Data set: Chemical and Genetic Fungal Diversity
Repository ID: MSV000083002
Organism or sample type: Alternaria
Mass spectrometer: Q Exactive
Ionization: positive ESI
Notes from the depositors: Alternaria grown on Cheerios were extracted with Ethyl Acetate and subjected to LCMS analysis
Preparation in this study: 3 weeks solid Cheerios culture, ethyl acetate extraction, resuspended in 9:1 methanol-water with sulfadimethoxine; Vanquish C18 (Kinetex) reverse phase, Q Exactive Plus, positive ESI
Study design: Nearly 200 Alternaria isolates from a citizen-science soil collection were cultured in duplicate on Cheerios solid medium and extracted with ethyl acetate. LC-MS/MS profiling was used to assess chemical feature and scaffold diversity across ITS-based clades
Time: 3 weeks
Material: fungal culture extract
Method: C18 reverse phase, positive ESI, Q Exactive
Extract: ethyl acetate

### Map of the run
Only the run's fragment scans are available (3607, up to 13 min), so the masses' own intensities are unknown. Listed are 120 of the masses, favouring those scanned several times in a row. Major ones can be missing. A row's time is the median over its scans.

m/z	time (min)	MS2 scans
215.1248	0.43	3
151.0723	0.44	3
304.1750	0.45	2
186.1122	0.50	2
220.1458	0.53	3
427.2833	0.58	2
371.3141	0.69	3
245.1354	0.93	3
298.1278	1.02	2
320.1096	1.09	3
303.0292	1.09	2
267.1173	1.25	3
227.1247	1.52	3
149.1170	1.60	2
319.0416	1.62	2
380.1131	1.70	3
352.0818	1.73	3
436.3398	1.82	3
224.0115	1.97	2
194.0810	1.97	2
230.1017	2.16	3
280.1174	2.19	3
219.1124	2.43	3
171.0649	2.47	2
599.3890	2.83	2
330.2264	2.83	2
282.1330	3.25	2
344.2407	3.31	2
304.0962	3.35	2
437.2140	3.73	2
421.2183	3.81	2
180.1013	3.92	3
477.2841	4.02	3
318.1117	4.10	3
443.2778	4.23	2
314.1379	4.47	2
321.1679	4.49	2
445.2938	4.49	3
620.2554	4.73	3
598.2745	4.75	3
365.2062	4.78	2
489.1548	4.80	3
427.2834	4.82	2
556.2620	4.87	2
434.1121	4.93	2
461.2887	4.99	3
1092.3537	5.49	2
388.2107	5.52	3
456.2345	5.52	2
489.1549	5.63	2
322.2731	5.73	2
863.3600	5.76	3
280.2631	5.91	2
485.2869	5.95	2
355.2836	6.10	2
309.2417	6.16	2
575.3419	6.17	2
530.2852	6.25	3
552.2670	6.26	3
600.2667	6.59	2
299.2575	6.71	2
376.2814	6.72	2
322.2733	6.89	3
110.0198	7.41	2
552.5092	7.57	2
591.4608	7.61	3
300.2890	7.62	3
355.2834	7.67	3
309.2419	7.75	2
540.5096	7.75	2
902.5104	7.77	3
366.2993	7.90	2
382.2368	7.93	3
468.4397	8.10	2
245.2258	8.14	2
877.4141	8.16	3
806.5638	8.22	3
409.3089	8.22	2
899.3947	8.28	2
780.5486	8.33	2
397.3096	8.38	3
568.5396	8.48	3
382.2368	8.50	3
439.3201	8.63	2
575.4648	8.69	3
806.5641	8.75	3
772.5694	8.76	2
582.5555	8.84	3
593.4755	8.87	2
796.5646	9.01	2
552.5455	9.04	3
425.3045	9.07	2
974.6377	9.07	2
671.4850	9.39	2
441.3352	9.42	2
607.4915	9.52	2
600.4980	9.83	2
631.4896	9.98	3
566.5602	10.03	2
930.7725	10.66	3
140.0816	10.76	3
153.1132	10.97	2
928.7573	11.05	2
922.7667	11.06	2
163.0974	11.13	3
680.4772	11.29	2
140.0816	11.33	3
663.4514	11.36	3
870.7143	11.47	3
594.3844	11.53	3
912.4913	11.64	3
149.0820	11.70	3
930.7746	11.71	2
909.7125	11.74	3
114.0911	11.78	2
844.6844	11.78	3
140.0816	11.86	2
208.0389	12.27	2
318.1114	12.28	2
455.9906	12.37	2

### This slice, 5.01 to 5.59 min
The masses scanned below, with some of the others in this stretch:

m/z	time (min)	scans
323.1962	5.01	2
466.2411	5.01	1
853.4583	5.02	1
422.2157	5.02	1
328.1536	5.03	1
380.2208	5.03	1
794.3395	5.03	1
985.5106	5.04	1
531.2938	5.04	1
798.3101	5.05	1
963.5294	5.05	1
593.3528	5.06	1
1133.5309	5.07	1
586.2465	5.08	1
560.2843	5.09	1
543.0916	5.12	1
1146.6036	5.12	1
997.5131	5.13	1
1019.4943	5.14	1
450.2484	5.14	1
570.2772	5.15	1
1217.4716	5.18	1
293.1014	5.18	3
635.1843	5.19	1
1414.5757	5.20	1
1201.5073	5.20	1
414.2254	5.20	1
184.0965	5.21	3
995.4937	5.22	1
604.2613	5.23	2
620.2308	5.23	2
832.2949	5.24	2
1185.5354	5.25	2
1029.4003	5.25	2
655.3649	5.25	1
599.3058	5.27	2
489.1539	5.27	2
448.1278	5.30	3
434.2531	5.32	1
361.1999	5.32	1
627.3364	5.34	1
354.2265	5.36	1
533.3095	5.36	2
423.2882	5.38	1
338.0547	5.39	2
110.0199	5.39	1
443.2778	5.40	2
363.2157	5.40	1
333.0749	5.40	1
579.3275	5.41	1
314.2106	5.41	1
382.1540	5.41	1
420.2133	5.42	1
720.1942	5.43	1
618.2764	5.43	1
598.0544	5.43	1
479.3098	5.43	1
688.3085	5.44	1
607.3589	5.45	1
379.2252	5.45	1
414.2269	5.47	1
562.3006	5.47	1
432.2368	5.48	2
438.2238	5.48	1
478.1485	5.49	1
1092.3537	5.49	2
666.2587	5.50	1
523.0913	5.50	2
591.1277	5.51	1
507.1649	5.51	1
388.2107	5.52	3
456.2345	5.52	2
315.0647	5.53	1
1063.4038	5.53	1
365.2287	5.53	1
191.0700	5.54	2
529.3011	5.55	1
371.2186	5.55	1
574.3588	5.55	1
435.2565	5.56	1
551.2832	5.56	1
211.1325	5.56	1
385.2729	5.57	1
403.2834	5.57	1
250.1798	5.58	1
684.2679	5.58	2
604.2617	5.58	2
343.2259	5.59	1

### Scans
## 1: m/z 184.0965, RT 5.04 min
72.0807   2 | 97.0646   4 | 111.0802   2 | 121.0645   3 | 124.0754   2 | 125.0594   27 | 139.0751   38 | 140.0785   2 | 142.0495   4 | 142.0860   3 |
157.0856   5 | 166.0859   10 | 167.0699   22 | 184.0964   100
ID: Ion C9H14NO3+, likely [M+H]+ of C9H13NO3; structure open.
Peaks: m/z 184.0964 C9H14NO3+ precursor; m/z 167.0699 C9H11O3+ (NH3 lost); m/z 166.0859 C9H12NO2+ (H2O lost); m/z 157.0856 C8H13O3+ (HCN lost); m/z 142.0860 C7H12NO2+ (C2H2O lost); m/z 142.0495 C6H8NO3+ (C3H6 lost); m/z 139.0751 C8H11O2+ (CH3NO lost); m/z 125.0594 C7H9O2+ (C2H5NO lost); m/z 124.0754 C7H10NO+ (C2H4O2 lost); m/z 121.0645 C8H9O+ (CH5NO2 lost); m/z 111.0802 C7H11O+ (C2H3NO2 lost); m/z 97.0646 C6H9O+ (C3H5NO2 lost); m/z 72.0807 C4H10N+ (C5H4O3 lost)
Structure candidates for C9H13NO3 [M+H]+, most likely first: 3-Aipta, CC(=O)C1=C(O)C(C(C)C)NC1=O 0.15; not listed 0.85

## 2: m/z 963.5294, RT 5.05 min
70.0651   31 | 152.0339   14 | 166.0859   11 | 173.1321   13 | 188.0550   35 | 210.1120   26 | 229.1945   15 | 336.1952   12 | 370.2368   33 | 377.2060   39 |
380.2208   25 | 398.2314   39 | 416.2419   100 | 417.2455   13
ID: Low-mass fragments fit 173.1321 C13H17+, 166.0859 C9H12NO2+, 70.0651 C4H8N+.

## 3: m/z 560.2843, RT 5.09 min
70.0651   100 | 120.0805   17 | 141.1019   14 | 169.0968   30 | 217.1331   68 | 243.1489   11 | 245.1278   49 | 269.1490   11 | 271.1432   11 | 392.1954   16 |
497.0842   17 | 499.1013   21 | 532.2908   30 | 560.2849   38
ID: Neutral losses: CO to 532.2908. Low-mass fragments fit 169.0968 C8H13N2O2+, 141.1019 C7H13N2O+, 120.0805 C8H10N+, 70.0651 C4H8N+.

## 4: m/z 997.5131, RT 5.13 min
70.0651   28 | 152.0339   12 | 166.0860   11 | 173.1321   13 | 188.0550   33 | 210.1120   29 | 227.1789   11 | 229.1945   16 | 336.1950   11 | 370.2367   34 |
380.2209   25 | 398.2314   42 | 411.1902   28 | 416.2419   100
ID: Low-mass fragments fit 173.1321 C13H17+, 166.0860 C9H12NO2+, 70.0651 C4H8N+.

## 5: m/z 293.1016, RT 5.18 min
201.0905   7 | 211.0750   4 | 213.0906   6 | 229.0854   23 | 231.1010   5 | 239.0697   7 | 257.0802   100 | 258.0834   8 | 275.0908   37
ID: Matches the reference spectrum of Altenuene. Formula C15H16O6, ion [M+H]+, structure COc1cc(O)c2c(c1)C1=CC(O)C(O)CC1(C)OC2=O. No standard was run, so an isomer is possible.
Peaks: m/z 275.0908 C15H15O5+ (H2O lost); m/z 257.0802 C15H13O4+ (2 H2O lost); m/z 239.0697 C15H11O3+ (3 H2O lost); m/z 231.1010 C14H15O3+ (CH2O3 lost); m/z 229.0854 C14H13O3+ (CH2O2 + H2O lost); m/z 213.0906 C14H13O2+ (CH4O4 lost); m/z 211.0750 C14H11O2+; m/z 201.0905 C13H13O2+ (C2H4O4 lost)

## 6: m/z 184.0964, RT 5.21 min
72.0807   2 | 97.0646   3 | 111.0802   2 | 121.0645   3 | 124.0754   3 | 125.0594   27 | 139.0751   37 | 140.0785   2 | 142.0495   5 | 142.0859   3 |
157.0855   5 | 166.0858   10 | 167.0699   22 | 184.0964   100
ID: Ion C9H14NO3+, likely [M+H]+ of C9H13NO3; structure open.
Peaks: m/z 184.0964 C9H14NO3+ precursor; m/z 167.0699 C9H11O3+ (NH3 lost); m/z 166.0858 C9H12NO2+ (H2O lost); m/z 157.0855 C8H13O3+ (HCN lost); m/z 142.0859 C7H12NO2+ (C2H2O lost); m/z 142.0495 C6H8NO3+ (C3H6 lost); m/z 139.0751 C8H11O2+ (CH3NO lost); m/z 125.0594 C7H9O2+ (C2H5NO lost); m/z 124.0754 C7H10NO+ (C2H4O2 lost); m/z 121.0645 C8H9O+ (CH5NO2 lost); m/z 111.0802 C7H11O+ (C2H3NO2 lost); m/z 97.0646 C6H9O+ (C3H5NO2 lost); m/z 72.0807 C4H10N+ (C5H4O3 lost)
Structure candidates for C9H13NO3 [M+H]+, most likely first: 3-Aipta, CC(=O)C1=C(O)C(C(C)C)NC1=O 0.15; not listed 0.85

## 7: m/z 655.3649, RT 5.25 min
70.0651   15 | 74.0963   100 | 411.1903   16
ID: Low-mass fragments fit 74.0963 C4H12N+, 70.0651 C4H8N+.

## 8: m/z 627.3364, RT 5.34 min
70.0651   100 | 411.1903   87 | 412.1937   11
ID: Tentative composition C31H48N4NaO8+. This ion alone may not settle the call.
Peaks: m/z 411.1903 C23H27N2O5+; m/z 70.0651 C4H8N+

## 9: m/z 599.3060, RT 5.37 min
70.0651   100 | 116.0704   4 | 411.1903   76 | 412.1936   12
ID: Tentative composition C31H43N4O8+. This ion alone may not settle the call.
Peaks: m/z 411.1903 C23H27N2O5+ (C8H16N2O3 lost); m/z 116.0704 C5H10NO2+; m/z 70.0651 C4H8N+

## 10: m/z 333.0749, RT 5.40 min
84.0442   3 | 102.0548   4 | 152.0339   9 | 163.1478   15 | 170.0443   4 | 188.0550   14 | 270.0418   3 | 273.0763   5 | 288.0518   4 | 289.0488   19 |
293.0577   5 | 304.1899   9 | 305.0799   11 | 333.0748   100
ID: Ion C20H13O5+, likely [M+H]+ of C20H12O5; structure open.

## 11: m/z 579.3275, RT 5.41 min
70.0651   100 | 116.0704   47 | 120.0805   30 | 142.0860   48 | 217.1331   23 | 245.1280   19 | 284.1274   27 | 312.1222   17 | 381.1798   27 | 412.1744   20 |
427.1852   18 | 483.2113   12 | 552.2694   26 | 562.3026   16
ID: Ion C31H43N6O5+, likely [M+NH4]+ of C31H39N5O5; structure open.
Peaks: m/z 562.3026 C31H40N5O5+ (NH3 lost); m/z 427.1852 C21H25N5O5+•; m/z 412.1744 C21H24N4O5+•; m/z 381.1798 C22H25N2O4+ (C9H18N4O lost); m/z 312.1222 C18H18NO4+; m/z 284.1274 C17H18NO3+; m/z 245.1280 C14H17N2O2+; m/z 217.1331 C13H17N2O+; m/z 142.0860 C7H12NO2+; m/z 120.0805 C8H10N+; m/z 116.0704 C5H10NO2+; m/z 70.0651 C4H8N+

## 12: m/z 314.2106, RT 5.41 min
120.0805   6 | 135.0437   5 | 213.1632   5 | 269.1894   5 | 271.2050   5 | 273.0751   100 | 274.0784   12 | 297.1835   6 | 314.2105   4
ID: Tentative composition C20H28NO2+. Much of the strong signal is not assigned to this ion.

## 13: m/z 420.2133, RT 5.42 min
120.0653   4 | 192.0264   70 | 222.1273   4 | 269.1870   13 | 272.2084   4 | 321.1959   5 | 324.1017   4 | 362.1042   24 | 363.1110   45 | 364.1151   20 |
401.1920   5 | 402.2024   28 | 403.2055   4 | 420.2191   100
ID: Ion C24H31NNaO4+, likely [M+Na]+ of C24H31NO4; structure open.
Peaks: m/z 402.2024 C24H29NNaO3+ (H2O lost); m/z 269.1870 C17H26NaO+ (C7H5NO3 lost); m/z 222.1273 C16H16N+ (C8H15NaO4 lost); m/z 192.0264 C7H7NNaO4+; m/z 120.0653 C4H10NO3+

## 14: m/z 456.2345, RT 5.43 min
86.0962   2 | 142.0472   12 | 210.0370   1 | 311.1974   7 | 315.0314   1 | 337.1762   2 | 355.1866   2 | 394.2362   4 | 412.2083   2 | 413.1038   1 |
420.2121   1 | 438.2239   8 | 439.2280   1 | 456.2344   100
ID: Ion C24H35NNaO6+, likely [M+Na]+ of C24H35NO6; structure open. This scan alone may not settle the call.
Peaks: m/z 456.2344 C24H35NNaO6+ precursor; m/z 438.2239 C24H33NNaO5+ (H2O lost); m/z 412.2083 C22H31NNaO5+ (C2H4O lost); m/z 355.1866 C20H28NaO4+ (C4H7NO2 lost); m/z 337.1762 C20H26NaO3+ (C4H9NO3 lost); m/z 311.1974 C19H28NaO2+ (C5H7NO4 lost); m/z 210.0370 C7H9NNaO5+; m/z 142.0472 C4H9NNaO3+; m/z 86.0962 C5H12N+

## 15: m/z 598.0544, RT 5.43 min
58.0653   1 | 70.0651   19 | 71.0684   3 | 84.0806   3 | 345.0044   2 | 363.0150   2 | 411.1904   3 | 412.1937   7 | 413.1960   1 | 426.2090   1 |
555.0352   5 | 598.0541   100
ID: Low-mass fragments fit 84.0806 C5H10N+, 70.0651 C4H8N+.

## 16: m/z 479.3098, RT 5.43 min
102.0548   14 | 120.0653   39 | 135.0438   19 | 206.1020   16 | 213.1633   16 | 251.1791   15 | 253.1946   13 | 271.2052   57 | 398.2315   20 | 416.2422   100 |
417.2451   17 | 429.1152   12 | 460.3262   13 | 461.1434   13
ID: Candidate ion formulas, none certain: C26H43N2O6+ 0.09. Low-mass fragments fit 120.0653 C4H10NO3+, 102.0548 C4H8NO2+.

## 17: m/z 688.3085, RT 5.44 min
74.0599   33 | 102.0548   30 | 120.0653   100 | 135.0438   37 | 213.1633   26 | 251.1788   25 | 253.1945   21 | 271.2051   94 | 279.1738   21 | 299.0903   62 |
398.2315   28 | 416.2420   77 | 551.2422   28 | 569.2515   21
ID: Candidate ion formulas, none certain: C32H51NO13P+ 0.74; C39H46NO10+ 0.17. If C32H51NO13P+: peaks explained: 569.2515 C28H42O10P+, 416.2420 C24H34NO5+, 398.2315 C24H32NO4+, 299.0903 C17H15O5+, 279.1738 C20H23O+, 271.2051 C19H27O+, 253.1945 C19H25+, 251.1788 C19H23+, 213.1633 C16H21+, 135.0438 C8H7O2+, 120.0653 C4H10NO3+, 102.0548 C4H8NO2+, 74.0599 C3H8NO+.

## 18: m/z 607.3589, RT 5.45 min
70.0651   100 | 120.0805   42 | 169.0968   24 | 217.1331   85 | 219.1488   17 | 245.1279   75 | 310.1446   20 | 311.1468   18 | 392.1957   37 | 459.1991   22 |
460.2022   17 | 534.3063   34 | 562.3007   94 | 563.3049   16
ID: Neutral losses: C2H7N to 562.3007. Low-mass fragments fit 169.0968 C8H13N2O2+, 120.0805 C8H10N+, 70.0651 C4H8N+.

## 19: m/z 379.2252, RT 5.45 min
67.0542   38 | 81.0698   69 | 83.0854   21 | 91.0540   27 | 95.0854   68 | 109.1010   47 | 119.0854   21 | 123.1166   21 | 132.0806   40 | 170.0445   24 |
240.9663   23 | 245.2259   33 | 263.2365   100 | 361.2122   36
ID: Tentative composition C25H31O3+. This scan alone may not settle the call.
Peaks: m/z 123.1166 C9H15+; m/z 119.0854 C9H11+; m/z 109.1010 C8H13+; m/z 95.0854 C7H11+; m/z 91.0540 C7H7+; m/z 83.0854 C6H11+; m/z 81.0698 C6H9+; m/z 67.0542 C5H7+
Structure candidates for C25H32O4 [M+H-H2O]+, most likely first: Melengestrol acetate, C=C1CC2C3C=C(C)C4=CC(=O)CCC4(C)C3CCC2(C)C1(OC(C)=O)C(C)=O 0.19; not listed 0.81

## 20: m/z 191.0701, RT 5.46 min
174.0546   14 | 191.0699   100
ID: Reads as calcium adduct ion (CaC5H15N2O3+).

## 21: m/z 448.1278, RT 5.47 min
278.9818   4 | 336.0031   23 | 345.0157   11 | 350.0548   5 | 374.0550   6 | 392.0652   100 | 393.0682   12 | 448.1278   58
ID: Likely metal adduct ion.

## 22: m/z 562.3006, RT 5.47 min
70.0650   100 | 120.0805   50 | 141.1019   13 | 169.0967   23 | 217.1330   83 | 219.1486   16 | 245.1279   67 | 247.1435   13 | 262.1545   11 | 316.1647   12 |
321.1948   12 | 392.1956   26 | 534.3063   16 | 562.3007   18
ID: Comes out with scan 11, and together they fit one molecule, C31H39N5O5, as [M+NH4]+ there and [M+H]+ here. That would make the ion C31H40N5O5+.
Peaks: m/z 562.3007 C31H40N5O5+ precursor; m/z 534.3063 C30H40N5O4+ (CO lost); m/z 392.1956 C23H26N3O3+ (C8H14N2O2 lost); m/z 321.1948 C21H25N2O+; m/z 316.1647 C17H22N3O3+; m/z 262.1545 C14H20N3O2+; m/z 247.1435 C14H19N2O2+; m/z 245.1279 C14H17N2O2+; m/z 219.1486 C13H19N2O+; m/z 217.1330 C13H17N2O+; m/z 169.0967 C8H13N2O2+; m/z 141.1019 C7H13N2O+; m/z 120.0805 C8H10N+; m/z 70.0650 C4H8N+

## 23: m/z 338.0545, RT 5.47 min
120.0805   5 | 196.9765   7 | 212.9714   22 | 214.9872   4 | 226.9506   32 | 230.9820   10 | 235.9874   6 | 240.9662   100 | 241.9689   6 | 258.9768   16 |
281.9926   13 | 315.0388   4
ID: Likely inorganic or metal-containing ion.

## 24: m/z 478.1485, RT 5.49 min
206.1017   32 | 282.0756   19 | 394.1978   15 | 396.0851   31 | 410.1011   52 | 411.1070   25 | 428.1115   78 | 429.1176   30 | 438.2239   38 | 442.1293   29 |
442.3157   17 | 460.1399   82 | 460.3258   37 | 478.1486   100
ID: Ion C26H24NO8+, likely [M+H]+ of C26H23NO8; structure open.

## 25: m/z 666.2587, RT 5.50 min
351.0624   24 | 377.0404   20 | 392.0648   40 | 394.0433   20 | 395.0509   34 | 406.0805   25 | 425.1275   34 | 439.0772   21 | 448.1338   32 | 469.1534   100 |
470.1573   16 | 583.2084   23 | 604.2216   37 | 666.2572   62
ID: No annotation.

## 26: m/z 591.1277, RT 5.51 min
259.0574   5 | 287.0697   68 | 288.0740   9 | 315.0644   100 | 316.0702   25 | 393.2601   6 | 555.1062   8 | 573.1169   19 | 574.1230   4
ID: Tentative composition C34H23O10+.
Peaks: m/z 573.1169 C34H21O9+ (H2O lost); m/z 555.1062 C34H19O8+ (2 H2O lost); m/z 315.0644 C20H11O4+; m/z 287.0697 C19H11O3+

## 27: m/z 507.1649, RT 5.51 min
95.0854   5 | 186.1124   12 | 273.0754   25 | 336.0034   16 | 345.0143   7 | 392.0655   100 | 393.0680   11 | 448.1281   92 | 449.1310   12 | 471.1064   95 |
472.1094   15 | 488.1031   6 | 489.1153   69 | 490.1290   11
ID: Low-mass fragments fit 95.0854 C7H11+.

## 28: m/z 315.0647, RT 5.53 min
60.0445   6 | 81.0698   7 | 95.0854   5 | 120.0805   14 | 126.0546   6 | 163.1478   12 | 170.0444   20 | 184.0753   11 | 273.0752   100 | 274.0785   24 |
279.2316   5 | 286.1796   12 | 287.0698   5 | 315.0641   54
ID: Low-mass fragments fit 170.0444 C7H8NO4+, 126.0546 C6H8NO2+, 120.0805 C8H10N+, 95.0854 C7H11+, 81.0698 C6H9+, 60.0445 C2H6NO+.

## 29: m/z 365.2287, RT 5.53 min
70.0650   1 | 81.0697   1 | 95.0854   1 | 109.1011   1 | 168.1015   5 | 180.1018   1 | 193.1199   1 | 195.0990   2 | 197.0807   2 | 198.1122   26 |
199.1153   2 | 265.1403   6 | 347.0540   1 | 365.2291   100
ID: Tentative composition C19H34NaO5+. This scan alone may not settle the call.

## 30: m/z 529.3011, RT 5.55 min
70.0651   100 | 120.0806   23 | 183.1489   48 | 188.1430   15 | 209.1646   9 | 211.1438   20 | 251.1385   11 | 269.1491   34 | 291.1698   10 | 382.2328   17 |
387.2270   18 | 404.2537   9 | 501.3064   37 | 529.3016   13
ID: Ion C28H41N4O6+, likely [M+H]+ of C28H40N4O6; structure open.
Peaks: m/z 529.3016 C28H41N4O6+ precursor; m/z 501.3064 C27H41N4O5+ (CO lost); m/z 404.2537 C22H34N3O4+ (C6H7NO2 lost); m/z 387.2270 C22H31N2O4+ (C6H10N2O2 lost); m/z 382.2328 C19H32N3O5+ (C9H9NO lost); m/z 291.1698 C16H23N2O3+; m/z 269.1491 C13H21N2O4+; m/z 251.1385 C13H19N2O3+; m/z 211.1438 C11H19N2O2+; m/z 209.1646 C12H21N2O+; m/z 188.1430 C13H18N+; m/z 183.1489 C10H19N2O+; m/z 120.0806 C8H10N+; m/z 70.0651 C4H8N+

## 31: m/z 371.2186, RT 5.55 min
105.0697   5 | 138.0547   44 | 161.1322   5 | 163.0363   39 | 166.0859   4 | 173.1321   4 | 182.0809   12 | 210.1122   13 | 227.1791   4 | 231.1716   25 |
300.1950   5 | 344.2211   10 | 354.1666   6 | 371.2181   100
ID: Composition C21H32NaO4+; not identified further. This scan alone may not settle the call.

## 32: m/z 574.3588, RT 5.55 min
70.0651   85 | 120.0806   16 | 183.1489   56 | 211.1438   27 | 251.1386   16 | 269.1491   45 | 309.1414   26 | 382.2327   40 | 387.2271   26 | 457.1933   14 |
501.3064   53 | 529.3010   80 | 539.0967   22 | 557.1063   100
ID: Tentative composition C30H48N5O6+.
Peaks: m/z 529.3010 C28H41N4O6+ (C2H7N lost); m/z 501.3064 C27H41N4O5+ (C3H7NO lost); m/z 387.2271 C22H31N2O4+ (C8H17N3O2 lost); m/z 382.2327 C19H32N3O5+ (C11H16N2O lost); m/z 269.1491 C13H21N2O4+; m/z 251.1386 C13H19N2O3+; m/z 211.1438 C11H19N2O2+; m/z 183.1489 C10H19N2O+; m/z 120.0806 C8H10N+; m/z 70.0651 C4H8N+

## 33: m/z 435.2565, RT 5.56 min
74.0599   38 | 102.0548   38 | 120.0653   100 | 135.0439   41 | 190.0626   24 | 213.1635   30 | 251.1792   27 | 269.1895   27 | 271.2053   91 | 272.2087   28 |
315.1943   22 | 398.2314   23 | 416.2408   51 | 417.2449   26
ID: Low-mass fragments fit 120.0653 C4H10NO3+, 102.0548 C4H8NO2+, 74.0599 C3H8NO+.

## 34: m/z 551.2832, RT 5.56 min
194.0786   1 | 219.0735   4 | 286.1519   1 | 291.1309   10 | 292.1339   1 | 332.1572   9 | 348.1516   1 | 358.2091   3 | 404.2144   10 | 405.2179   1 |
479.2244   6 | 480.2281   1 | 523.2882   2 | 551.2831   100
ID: Appears at about the same time as scan 30, and together they fit one molecule, C28H40N4O6, as [M+H]+ there and [M+Na]+ here. So this ion is probably C28H40N4NaO6+.
Peaks: m/z 551.2831 C28H40N4NaO6+ precursor; m/z 523.2882 C27H40N4NaO5+ (CO lost); m/z 479.2244 C24H32N4NaO5+ (C4H8O lost); m/z 404.2144 C19H31N3NaO5+ (C9H9NO lost); m/z 358.2091 C18H29N3NaO3+ (C10H11NO3 lost); m/z 348.1516 C15H23N3NaO5+; m/z 332.1572 C15H23N3NaO4+; m/z 291.1309 C13H20N2NaO4+; m/z 286.1519 C14H21N3NaO2+; m/z 219.0735 C9H12N2NaO3+; m/z 194.0786 C8H13NNaO3+

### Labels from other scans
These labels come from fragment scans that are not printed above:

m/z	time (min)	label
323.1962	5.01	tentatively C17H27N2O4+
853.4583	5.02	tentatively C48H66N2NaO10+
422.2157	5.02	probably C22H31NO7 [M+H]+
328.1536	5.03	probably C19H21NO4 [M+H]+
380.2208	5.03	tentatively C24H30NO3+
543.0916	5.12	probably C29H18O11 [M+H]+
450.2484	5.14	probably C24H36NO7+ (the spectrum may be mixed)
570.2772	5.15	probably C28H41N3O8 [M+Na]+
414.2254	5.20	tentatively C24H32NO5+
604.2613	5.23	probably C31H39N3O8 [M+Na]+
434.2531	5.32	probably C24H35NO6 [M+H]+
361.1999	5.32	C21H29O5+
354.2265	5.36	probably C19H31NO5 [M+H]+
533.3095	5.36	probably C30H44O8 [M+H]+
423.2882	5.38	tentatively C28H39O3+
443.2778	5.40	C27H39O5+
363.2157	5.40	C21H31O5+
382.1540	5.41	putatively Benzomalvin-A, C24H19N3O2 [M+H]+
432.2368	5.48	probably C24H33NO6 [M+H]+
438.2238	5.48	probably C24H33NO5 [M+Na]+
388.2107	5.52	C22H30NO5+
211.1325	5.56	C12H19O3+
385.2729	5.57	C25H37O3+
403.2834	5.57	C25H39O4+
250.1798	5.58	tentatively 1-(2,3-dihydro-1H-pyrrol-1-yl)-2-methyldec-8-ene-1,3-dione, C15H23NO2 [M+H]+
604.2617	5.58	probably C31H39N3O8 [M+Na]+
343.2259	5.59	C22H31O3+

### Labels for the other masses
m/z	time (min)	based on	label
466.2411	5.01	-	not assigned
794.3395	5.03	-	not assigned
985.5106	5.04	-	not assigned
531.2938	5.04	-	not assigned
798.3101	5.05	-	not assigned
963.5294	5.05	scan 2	not assigned
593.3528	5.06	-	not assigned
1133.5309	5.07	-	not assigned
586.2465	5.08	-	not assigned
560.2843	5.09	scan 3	not assigned
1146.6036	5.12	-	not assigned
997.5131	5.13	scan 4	not assigned
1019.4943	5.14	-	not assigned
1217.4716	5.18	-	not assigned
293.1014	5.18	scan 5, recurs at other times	putatively Altenuene, C15H16O6 [M+H]+ (perhaps background, or a peak's tail)
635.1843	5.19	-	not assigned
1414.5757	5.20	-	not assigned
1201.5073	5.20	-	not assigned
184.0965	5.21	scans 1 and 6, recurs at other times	probably C9H13NO3 [M+H]+ (perhaps background, or a peak's tail)
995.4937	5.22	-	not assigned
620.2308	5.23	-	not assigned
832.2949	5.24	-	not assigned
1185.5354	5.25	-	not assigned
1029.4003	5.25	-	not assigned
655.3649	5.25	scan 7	not assigned
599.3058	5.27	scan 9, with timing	probably [M+NH4]+ of the molecule that gives 604.2613 (C31H39N3O8)
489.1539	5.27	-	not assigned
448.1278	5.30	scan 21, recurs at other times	probably a metal adduct ion (perhaps background, or a peak's tail)
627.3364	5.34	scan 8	tentatively C31H48N4NaO8+
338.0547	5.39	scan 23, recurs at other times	probably an inorganic or metal-containing ion (perhaps background, or a peak's tail)
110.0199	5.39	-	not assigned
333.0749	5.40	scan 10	probably C20H12O5 [M+H]+
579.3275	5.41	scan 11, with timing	probably [M+NH4]+ of the molecule that gives 562.3006 (C31H39N5O5)
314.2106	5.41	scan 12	tentatively C20H28NO2+ (the spectrum may be mixed)
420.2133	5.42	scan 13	probably C24H31NO4 [M+Na]+
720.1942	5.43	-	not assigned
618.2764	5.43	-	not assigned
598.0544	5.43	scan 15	not assigned
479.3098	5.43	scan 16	not assigned
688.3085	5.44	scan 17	not assigned
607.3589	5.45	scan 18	not assigned
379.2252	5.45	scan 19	tentatively C25H31O3+
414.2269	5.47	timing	probably [M+H-H2O]+ of the molecule that gives 432.2368 (C24H33NO6)
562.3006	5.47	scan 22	probably C31H39N5O5 [M+H]+
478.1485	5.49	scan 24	probably C26H23NO8 [M+H]+
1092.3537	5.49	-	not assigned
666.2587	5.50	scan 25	not assigned
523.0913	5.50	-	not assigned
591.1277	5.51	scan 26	tentatively C34H23O10+
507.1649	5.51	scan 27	not assigned
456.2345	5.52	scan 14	probably C24H35NO6 [M+Na]+
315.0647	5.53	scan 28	not assigned
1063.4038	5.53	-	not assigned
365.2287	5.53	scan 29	tentatively C19H34NaO5+
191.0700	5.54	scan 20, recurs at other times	probably a calcium adduct ion (perhaps background, or a peak's tail)
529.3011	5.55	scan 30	probably C28H40N4O6 [M+H]+
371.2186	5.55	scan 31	probably C21H32NaO4+
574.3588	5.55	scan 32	tentatively C30H48N5O6+
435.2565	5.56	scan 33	not assigned
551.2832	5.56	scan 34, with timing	probably [M+Na]+ of the molecule that gives 529.3011 (C28H40N4O6)
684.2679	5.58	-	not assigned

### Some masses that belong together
- At 5.23 min, 2 masses probably come from one molecule, C31H39N3O8: 604.2613 [M+Na]+ and 599.3058 [M+NH4]+.
- At 5.47 min, 2 masses probably come from one molecule, C31H39N5O5: 562.3006 [M+H]+ and 579.3275 [M+NH4]+.
- At 5.48 min, 2 masses probably come from one molecule, C24H33NO6: 432.2368 [M+H]+ and 414.2269 [M+H-H2O]+.
- At 5.55 min, 2 masses probably come from one molecule, C28H40N4O6: 529.3011 [M+H]+ and 551.2832 [M+Na]+.